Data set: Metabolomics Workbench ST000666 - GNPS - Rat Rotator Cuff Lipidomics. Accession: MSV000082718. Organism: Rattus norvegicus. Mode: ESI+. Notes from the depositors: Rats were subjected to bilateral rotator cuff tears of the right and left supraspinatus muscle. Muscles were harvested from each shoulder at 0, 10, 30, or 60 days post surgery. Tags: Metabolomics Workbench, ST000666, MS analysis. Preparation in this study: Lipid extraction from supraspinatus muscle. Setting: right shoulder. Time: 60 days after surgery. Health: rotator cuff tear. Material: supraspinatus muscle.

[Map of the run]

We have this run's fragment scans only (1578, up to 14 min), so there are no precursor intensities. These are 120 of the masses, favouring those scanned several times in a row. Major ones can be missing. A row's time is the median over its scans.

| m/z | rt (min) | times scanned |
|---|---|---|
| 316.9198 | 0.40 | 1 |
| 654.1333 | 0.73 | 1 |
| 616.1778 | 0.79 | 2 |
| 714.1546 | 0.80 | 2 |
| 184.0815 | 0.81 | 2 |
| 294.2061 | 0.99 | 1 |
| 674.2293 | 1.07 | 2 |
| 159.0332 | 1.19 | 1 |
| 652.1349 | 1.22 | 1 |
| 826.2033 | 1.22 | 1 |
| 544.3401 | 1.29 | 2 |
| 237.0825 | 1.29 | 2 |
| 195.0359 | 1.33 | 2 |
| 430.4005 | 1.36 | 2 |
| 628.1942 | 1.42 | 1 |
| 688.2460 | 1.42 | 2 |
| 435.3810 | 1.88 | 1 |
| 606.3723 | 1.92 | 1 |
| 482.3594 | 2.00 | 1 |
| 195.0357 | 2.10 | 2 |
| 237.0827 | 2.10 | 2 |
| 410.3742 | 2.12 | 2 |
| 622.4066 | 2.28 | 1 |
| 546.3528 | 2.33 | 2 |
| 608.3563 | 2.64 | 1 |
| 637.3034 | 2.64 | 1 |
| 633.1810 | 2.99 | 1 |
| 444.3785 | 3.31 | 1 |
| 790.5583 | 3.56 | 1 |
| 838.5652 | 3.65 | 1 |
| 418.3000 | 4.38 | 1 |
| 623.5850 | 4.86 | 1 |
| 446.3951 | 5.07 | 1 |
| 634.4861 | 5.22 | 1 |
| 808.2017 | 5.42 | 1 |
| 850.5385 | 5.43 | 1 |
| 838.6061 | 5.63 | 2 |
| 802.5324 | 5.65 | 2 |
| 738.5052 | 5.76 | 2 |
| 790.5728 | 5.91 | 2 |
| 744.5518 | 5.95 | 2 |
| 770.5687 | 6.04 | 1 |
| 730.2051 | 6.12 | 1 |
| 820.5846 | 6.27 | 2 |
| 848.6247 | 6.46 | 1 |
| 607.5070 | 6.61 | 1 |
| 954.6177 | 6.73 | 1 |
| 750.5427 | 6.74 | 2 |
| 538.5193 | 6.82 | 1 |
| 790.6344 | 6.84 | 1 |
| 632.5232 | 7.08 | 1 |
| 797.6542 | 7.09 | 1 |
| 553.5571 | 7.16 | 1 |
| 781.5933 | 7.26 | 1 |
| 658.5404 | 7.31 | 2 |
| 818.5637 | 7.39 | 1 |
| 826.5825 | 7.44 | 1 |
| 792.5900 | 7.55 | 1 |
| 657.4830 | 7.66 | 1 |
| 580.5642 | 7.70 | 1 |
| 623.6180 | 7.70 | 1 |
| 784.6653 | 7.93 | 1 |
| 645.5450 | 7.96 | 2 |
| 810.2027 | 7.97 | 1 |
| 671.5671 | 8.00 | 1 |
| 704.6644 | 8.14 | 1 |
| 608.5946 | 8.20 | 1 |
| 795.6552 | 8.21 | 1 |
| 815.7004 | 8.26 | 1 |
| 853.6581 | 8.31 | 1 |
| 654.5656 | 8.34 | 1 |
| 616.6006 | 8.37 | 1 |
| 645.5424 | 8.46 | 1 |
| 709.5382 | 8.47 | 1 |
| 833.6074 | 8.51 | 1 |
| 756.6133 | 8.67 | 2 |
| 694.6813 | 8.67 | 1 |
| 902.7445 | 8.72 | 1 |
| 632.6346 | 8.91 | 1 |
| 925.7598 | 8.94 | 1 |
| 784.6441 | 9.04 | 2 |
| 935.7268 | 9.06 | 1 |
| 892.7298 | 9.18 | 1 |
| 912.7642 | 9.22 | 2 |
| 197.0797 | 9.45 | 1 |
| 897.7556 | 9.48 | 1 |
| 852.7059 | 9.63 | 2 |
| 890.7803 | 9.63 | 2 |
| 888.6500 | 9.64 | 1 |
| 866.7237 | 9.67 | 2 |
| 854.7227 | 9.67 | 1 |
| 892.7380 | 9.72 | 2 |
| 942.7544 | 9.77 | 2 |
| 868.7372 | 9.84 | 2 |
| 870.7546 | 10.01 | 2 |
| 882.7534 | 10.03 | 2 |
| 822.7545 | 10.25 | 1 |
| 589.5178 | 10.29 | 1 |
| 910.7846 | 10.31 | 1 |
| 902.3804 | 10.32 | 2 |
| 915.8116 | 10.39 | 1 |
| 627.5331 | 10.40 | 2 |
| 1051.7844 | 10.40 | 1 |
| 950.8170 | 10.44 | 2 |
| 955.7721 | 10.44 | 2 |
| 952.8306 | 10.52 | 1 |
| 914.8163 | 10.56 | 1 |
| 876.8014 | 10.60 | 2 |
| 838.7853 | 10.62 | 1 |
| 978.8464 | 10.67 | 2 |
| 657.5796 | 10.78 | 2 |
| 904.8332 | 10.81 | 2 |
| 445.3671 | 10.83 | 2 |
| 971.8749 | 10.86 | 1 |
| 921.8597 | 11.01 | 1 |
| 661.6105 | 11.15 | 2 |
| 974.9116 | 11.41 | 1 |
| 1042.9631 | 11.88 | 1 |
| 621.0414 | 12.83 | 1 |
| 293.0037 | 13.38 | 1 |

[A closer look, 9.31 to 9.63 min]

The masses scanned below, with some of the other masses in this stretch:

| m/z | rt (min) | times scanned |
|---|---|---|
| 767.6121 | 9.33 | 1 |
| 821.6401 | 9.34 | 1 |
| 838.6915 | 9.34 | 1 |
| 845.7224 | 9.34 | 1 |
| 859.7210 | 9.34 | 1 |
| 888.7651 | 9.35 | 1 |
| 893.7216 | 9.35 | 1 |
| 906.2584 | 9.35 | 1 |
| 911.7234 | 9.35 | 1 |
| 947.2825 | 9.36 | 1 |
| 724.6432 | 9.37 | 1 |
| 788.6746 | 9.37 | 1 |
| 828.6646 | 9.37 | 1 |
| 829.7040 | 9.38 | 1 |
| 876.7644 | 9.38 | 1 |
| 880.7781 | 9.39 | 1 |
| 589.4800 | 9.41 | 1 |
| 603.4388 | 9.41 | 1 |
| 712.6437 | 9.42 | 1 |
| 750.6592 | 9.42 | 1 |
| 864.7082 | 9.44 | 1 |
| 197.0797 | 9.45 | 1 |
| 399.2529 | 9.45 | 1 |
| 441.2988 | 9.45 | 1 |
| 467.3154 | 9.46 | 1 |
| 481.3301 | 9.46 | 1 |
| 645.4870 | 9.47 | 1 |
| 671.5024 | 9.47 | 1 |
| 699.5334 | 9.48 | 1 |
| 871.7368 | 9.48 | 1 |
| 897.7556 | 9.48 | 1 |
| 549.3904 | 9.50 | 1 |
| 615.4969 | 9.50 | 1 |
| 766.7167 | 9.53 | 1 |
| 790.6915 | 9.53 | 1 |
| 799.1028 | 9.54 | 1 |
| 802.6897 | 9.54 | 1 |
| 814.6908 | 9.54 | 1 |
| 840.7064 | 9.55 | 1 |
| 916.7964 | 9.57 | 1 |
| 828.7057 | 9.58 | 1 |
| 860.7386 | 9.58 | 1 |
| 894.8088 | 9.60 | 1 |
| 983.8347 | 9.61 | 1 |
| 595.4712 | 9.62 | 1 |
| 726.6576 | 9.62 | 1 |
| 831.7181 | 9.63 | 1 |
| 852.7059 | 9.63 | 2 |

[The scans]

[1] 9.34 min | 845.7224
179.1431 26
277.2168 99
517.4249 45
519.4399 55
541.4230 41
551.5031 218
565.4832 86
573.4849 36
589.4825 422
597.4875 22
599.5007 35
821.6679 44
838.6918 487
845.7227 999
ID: Composition C53H97O7+; not identified further. Another ion of the same compound would help confirm this. Confidence 0.94.
Peak assignments:
  179.1431: C12H19O+
  277.2168: C18H29O2+
  517.4249: C33H57O4+
  519.4399: C33H59O4+
  551.5031: C35H67O4+
  565.4832: C35H65O5+
  589.4825: C37H65O5+
  599.5007: C39H67O4+
  845.7227: C53H97O7+ precursor

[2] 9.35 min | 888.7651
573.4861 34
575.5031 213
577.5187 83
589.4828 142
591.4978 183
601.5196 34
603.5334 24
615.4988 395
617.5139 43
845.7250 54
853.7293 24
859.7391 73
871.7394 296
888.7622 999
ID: Ion C55H102NO7+, likely [M+NH4]+ of C55H98O7; structure open. Confidence 0.97. Likely class: Glycerolipids.
Peak assignments:
  573.4861: C37H65O4+
  575.5031: C37H67O4+
  577.5187: C37H69O4+
  589.4828: C37H65O5+
  591.4978: C37H67O5+
  601.5196: C39H69O4+
  603.5334: C39H71O4+
  615.4988: C39H67O5+
  617.5139: C39H69O5+
  845.7250: C53H97O7+ loss of C2H5N
  853.7293: C55H97O6+ loss of H2O + NH3
  859.7391: C54H99O7+ loss of CH3N
  871.7394: C55H99O7+ loss of NH3
  888.7622: C55H102NO7+ precursor

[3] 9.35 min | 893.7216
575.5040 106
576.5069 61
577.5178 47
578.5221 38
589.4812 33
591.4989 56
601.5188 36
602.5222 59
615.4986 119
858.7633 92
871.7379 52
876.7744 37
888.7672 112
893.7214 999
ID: Comes out with scan 2, and together they fit one molecule, C55H98O7, as [M+NH4]+ there and [M+Na]+ here. So this ion is probably C55H98NaO7+.

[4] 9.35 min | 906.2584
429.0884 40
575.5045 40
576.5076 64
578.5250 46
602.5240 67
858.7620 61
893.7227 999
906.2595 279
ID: Likely siloxane background ion. A better scan would help confirm this. Confidence 0.93.

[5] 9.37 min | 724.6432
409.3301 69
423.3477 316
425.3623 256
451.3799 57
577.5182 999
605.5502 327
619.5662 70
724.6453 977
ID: Lipid: TG 41:1 (C44H82O6, [M+NH4]+). Sum composition; the individual chains are not resolved.
Peak assignments:
  409.3301: C25H45O4+
  423.3477: C26H47O4+
  425.3623: C26H49O4+
  451.3799: C28H51O4+
  577.5182: C37H69O4+
  605.5502: C39H73O4+
  619.5662: C40H75O4+
  724.6453: C44H86NO6+ precursor

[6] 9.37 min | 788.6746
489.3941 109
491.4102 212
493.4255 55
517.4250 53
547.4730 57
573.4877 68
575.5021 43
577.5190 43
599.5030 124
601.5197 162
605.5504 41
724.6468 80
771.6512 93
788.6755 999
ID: Composition C49H90NO6+; not identified further. Confidence 1.00. Likely class: Glycerolipids.
Peak assignments:
  489.3941: C31H53O4+
  491.4102: C31H55O4+
  493.4255: C31H57O4+
  517.4250: C33H57O4+
  547.4730: C35H63O4+
  573.4877: C37H65O4+
  575.5021: C37H67O4+
  577.5190: C37H69O4+
  599.5030: C39H67O4+
  601.5197: C39H69O4+
  605.5504: C39H73O4+
  724.6468: C44H86NO6+ loss of C5H4
  771.6512: C49H87O6+ loss of NH3
  788.6755: C49H90NO6+ precursor

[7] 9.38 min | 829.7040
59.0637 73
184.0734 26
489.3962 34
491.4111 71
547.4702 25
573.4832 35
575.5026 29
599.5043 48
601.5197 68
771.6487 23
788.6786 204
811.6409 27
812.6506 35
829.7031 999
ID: Composition C51H93N2O6+; not identified further. Another ion of the same compound would help confirm this. Confidence 0.91.
Peak assignments:
  489.3962: C31H53O4+
  491.4111: C31H55O4+
  573.4832: C32H65N2O6+
  599.5043: C39H67O4+
  601.5197: C39H69O4+
  771.6487: C49H87O6+ loss of C2H6N2
  788.6786: C49H90NO6+ loss of C2H3N
  829.7031: C51H93N2O6+ precursor

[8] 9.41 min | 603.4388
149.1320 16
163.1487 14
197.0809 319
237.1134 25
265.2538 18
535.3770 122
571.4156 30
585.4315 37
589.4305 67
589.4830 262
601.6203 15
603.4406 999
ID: Precursor loses C5H8 to 535.3770. Small ions: 149.1320 C11H17+.

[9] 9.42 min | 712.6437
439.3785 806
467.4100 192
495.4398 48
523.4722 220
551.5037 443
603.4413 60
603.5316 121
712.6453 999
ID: [M+NH4]+ of TG 40:0, C43H82O6 (rule-based lipid annotation). Sum composition; the individual chains are not resolved.
Peak assignments:
  439.3785: C27H51O4+
  467.4100: C29H55O4+
  495.4398: C31H59O4+
  523.4722: C33H63O4+
  551.5037: C35H67O4+
  712.6453: C43H86NO6+ precursor

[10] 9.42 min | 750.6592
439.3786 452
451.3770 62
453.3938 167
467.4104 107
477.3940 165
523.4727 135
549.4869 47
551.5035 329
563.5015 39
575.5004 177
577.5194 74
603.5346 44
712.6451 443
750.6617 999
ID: Composition C46H88NO6+; not identified further. Confidence 0.92. Likely class: Glycerolipids.
Peak assignments:
  439.3786: C27H51O4+
  451.3770: C28H51O4+
  453.3938: C28H53O4+
  467.4104: C29H55O4+
  477.3940: C30H53O4+
  523.4727: C33H63O4+
  549.4869: C35H65O4+
  551.5035: C35H67O4+
  563.5015: C36H67O4+
  577.5194: C37H69O4+
  603.5346: C39H71O4+
  712.6451: C43H86NO6+ loss of C3H2
  750.6617: C46H88NO6+ precursor

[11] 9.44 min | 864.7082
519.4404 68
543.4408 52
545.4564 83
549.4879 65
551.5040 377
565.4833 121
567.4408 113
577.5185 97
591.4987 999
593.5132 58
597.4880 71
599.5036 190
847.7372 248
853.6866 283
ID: Ion formula probably C55H94NO6+.
Peak assignments:
  519.4404: C33H59O4+
  543.4408: C35H59O4+
  545.4564: C35H61O4+
  549.4879: C35H65O4+
  551.5040: C35H67O4+
  565.4833: C35H65O5+
  567.4408: C37H59O4+
  577.5185: C37H69O4+
  591.4987: C37H67O5+
  593.5132: C37H69O5+
  597.4880: C39H65O4+
  599.5036: C39H67O4+

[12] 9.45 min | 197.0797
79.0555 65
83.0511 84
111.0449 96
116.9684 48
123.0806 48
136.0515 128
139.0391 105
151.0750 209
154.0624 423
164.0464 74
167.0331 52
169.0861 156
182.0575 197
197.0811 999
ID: Ion C10H13O4+, likely [M+H]+ of C10H12O4; structure open. Confidence 0.95.
Structure candidates for C10H12O4 [M+H]+, most likely first:
  2,6-dimethoxy-3,5-dimethylcyclohexa-2,5-diene-1,4-dione, COC1=C(C)C(=O)C(C)=C(OC)C1=O: 0.07
  Aurantiogliocladin, COC1=C(OC)C(=O)C(C)=C(C)C1=O: 0.05
  4,5-dimethoxy-3,6-dimethylcyclohexa-3,5-diene-1,2-dione, COC1=C(C)C(=O)C(=O)C(C)=C1OC: 0.04
  none of these: 0.84
Peak assignments:
  111.0449: C6H7O2+ loss of C4H6O2
  123.0806: C8H11O+ loss of C2H2O3
  136.0515: C8H8O2+•
  139.0391: C7H7O3+ loss of C3H6O
  151.0750: C9H11O2+ loss of CH2O2
  154.0624: C8H10O3+•
  164.0464: C9H8O3+•
  167.0331: C8H7O4+ loss of C2H6
  169.0861: C9H13O3+ loss of CO
  182.0575: C9H10O4+•
  197.0811: C10H13O4+ precursor

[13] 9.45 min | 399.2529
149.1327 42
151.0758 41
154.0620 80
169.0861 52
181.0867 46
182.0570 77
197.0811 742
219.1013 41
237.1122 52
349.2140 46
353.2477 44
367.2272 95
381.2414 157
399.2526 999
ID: Composition C25H35O4+; not identified further. Confidence 0.98.
Peak assignments:
  149.1327: C11H17+
  151.0758: C9H11O2+
  154.0620: C8H10O3+•
  169.0861: C9H13O3+
  181.0867: C10H13O3+
  182.0570: C9H10O4+•
  197.0811: C10H13O4+
  219.1013: C13H15O3+
  237.1122: C13H17O4+
  353.2477: C24H33O2+ loss of CH2O2
  367.2272: C24H31O3+ loss of CH4O
  381.2414: C25H33O3+ loss of H2O
  399.2526: C25H35O4+ precursor

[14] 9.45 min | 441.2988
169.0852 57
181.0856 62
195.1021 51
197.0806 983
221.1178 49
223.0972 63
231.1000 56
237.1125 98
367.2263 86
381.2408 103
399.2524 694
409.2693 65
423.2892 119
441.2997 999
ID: Ion formula probably C28H41O4+. A better scan would help confirm this. Confidence 0.79.
Peak assignments:
  169.0852: C9H13O3+
  181.0856: C10H13O3+
  195.1021: C11H15O3+
  197.0806: C10H13O4+
  221.1178: C13H17O3+
  223.0972: C12H15O4+
  237.1125: C13H17O4+
  367.2263: C24H31O3+ loss of C4H10O
  381.2408: C25H33O3+ loss of C3H8O
  399.2524: C25H35O4+ loss of C3H6
  423.2892: C28H39O3+ loss of H2O
  441.2997: C28H41O4+ precursor

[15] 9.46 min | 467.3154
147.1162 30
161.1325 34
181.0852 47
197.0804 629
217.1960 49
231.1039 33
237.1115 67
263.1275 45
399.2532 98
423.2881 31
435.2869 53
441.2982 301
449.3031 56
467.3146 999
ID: Ion formula probably C30H43O4+. Confidence 0.53.
Peak assignments:
  147.1162: C11H15+
  161.1325: C12H17+
  181.0852: C10H13O3+
  197.0804: C10H13O4+
  217.1960: C16H25+
  237.1115: C13H17O4+
  263.1275: C15H19O4+
  399.2532: C25H35O4+ loss of C5H8
  423.2881: C28H39O3+ loss of C2H4O
  441.2982: C28H41O4+ loss of C2H2
  449.3031: C30H41O3+ loss of H2O
  467.3146: C30H43O4+ precursor

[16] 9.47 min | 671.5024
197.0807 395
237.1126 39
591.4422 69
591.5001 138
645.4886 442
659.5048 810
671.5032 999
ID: Tentative formulas, best first: C37H71N2O6S+ 0.10.

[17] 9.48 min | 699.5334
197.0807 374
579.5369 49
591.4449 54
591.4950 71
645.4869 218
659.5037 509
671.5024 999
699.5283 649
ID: Likely inorganic or metal-containing ion. Confidence 0.80.

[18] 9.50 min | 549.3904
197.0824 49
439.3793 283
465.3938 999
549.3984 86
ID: Tentative formulas, best first: C31H53N2O6+ 0.26.

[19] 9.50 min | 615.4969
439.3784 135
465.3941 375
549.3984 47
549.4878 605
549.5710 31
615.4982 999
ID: Ion formula probably C39H67O5+. A better scan would help confirm this. Confidence 0.72.
Peak assignments:
  439.3784: C27H51O4+
  465.3941: C29H53O4+
  549.4878: C35H65O4+ loss of C4H2O
  615.4982: C39H67O5+ precursor

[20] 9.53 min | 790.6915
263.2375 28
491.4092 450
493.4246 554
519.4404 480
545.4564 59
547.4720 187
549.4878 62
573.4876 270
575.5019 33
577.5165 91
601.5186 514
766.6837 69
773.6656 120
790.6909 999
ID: [M+NH4]+ of TG 46:3, C49H88O6 (rule-based lipid annotation). Sum composition; the individual chains are not resolved.
Peak assignments:
  263.2375: C18H31O+
  491.4092: C31H55O4+
  493.4246: C31H57O4+
  519.4404: C33H59O4+
  545.4564: C35H61O4+
  547.4720: C35H63O4+
  549.4878: C35H65O4+
  573.4876: C37H65O4+
  575.5019: C37H67O4+
  577.5165: C37H69O4+
  601.5186: C39H69O4+
  773.6656: C49H89O6+ loss of NH3
  790.6909: C49H92NO6+ precursor

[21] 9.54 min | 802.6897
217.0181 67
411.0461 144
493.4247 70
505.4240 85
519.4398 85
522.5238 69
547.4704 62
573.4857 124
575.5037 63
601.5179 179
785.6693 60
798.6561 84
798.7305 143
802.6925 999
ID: Ion formula probably C50H92NO6+. Confidence 0.87. Likely class: Glycerolipids.
Peak assignments:
  493.4247: C31H57O4+
  505.4240: C32H57O4+
  519.4398: C33H59O4+
  522.5238: C34H68NO2+
  547.4704: C35H63O4+
  573.4857: C37H65O4+
  575.5037: C37H67O4+
  601.5179: C39H69O4+
  785.6693: C50H89O6+ loss of NH3
  802.6925: C50H92NO6+ precursor

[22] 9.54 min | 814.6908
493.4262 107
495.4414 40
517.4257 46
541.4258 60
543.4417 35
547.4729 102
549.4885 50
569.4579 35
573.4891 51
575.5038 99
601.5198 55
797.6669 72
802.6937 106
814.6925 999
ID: Ion formula probably C51H92NO6+. Confidence 0.90. Likely class: Glycerolipids.
Peak assignments:
  493.4262: C31H57O4+
  495.4414: C31H59O4+
  517.4257: C33H57O4+
  541.4258: C35H57O4+
  543.4417: C35H59O4+
  547.4729: C35H63O4+
  549.4885: C35H65O4+
  569.4579: C37H61O4+
  573.4891: C37H65O4+
  575.5038: C37H67O4+
  601.5198: C39H69O4+
  797.6669: C51H89O6+ loss of NH3
  814.6925: C51H92NO6+ precursor

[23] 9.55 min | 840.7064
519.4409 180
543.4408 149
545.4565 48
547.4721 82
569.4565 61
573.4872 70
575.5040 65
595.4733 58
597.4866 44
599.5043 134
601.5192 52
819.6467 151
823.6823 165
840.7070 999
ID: Lipid: TG 50:6 (C53H90O6, [M+NH4]+).
Peak assignments:
  519.4409: C33H59O4+
  543.4408: C35H59O4+
  545.4565: C35H61O4+
  547.4721: C35H63O4+
  569.4565: C37H61O4+
  573.4872: C37H65O4+
  575.5040: C37H67O4+
  595.4733: C39H63O4+
  597.4866: C39H65O4+
  599.5043: C39H67O4+
  601.5192: C39H69O4+
  823.6823: C53H91O6+ loss of NH3
  840.7070: C53H94NO6+ precursor

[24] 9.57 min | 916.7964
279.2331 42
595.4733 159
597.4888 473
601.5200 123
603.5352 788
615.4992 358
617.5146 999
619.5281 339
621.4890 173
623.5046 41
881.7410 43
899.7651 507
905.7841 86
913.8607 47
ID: Ion C57H106NO7+, likely [M+NH4]+ of C57H102O7; structure open. Confidence 0.97. Likely class: Glycerolipids.
Peak assignments:
  279.2331: C18H31O2+
  601.5200: C39H69O4+
  603.5352: C39H71O4+
  615.4992: C39H67O5+
  617.5146: C39H69O5+
  619.5281: C39H71O5+

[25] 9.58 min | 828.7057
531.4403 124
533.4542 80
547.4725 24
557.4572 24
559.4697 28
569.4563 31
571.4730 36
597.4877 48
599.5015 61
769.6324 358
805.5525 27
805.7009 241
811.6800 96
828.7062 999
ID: [M+NH4]+ of TG 49:5, C52H90O6 (rule-based lipid annotation).
Peak assignments:
  531.4403: C34H59O4+
  533.4542: C34H61O4+
  547.4725: C35H63O4+
  557.4572: C36H61O4+
  559.4697: C36H63O4+
  569.4563: C37H61O4+
  571.4730: C37H63O4+
  597.4877: C39H65O4+
  599.5015: C39H67O4+
  769.6324: C49H85O6+ loss of C3H9N
  811.6800: C52H91O6+ loss of NH3
  828.7062: C52H94NO6+ precursor

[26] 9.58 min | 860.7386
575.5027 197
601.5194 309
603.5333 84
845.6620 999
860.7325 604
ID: Ion formula probably C53H98NO7+. A better scan would help confirm this.

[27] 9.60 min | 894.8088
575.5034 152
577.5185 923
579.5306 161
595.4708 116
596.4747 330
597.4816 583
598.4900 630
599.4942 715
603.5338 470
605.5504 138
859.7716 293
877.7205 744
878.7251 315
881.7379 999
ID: Composition C55H108NO7+; not identified further. A better scan would help confirm this.

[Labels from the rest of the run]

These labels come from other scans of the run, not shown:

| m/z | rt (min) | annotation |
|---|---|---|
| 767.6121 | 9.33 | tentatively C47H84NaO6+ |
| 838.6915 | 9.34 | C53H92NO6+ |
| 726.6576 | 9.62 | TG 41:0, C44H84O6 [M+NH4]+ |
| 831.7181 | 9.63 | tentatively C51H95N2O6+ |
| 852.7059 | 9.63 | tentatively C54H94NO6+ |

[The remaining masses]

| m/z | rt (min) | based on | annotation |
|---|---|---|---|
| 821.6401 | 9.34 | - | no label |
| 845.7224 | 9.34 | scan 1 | probably C53H97O7+ |
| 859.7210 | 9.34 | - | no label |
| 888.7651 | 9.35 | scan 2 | probably C55H98O7 [M+NH4]+ |
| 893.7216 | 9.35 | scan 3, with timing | probably [M+Na]+ of the molecule that gives 888.7651 (C55H98O7) |
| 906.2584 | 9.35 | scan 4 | probably a siloxane background ion |
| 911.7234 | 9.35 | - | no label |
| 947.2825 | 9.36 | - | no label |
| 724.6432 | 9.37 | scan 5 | TG 41:1, C44H82O6 [M+NH4]+ |
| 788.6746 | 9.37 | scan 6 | C49H90NO6+ |
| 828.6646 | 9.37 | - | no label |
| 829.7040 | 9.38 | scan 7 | probably C51H93N2O6+ |
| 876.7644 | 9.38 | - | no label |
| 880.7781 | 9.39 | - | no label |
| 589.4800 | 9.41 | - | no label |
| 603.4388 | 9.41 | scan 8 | no label |
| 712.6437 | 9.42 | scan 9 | TG 40:0, C43H82O6 [M+NH4]+ |
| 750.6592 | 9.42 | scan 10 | C46H88NO6+ |
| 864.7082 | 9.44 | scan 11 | tentatively C55H94NO6+ |
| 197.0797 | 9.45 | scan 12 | probably C10H12O4 [M+H]+ |
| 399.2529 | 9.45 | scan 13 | C25H35O4+ |
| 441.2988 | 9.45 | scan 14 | tentatively C28H41O4+ |
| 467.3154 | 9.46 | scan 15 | tentatively C30H43O4+ |
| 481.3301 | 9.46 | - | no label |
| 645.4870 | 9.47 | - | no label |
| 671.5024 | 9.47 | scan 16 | no label |
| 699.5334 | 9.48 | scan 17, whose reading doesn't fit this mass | no label |
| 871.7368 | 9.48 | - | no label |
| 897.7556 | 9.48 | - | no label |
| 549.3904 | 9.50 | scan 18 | no label |
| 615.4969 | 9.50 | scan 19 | tentatively C39H67O5+ |
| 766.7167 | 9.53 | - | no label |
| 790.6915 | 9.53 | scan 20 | TG 46:3, C49H88O6 [M+NH4]+ |
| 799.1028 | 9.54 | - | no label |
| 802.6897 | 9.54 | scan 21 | tentatively C50H92NO6+ |
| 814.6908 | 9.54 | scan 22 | tentatively C51H92NO6+ |
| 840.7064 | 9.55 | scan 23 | TG 50:6, C53H90O6 [M+NH4]+ |
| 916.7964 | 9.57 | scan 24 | probably C57H102O7 [M+NH4]+ |
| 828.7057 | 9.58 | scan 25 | TG 49:5, C52H90O6 [M+NH4]+ |
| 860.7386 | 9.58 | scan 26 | tentatively C53H98NO7+ |
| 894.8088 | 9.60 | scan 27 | probably C55H108NO7+ |
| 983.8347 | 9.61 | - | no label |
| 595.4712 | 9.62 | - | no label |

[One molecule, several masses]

- At 9.35 min, 2 masses probably come from one molecule, C55H98O7: 888.7651 [M+NH4]+ and 893.7216 [M+Na]+.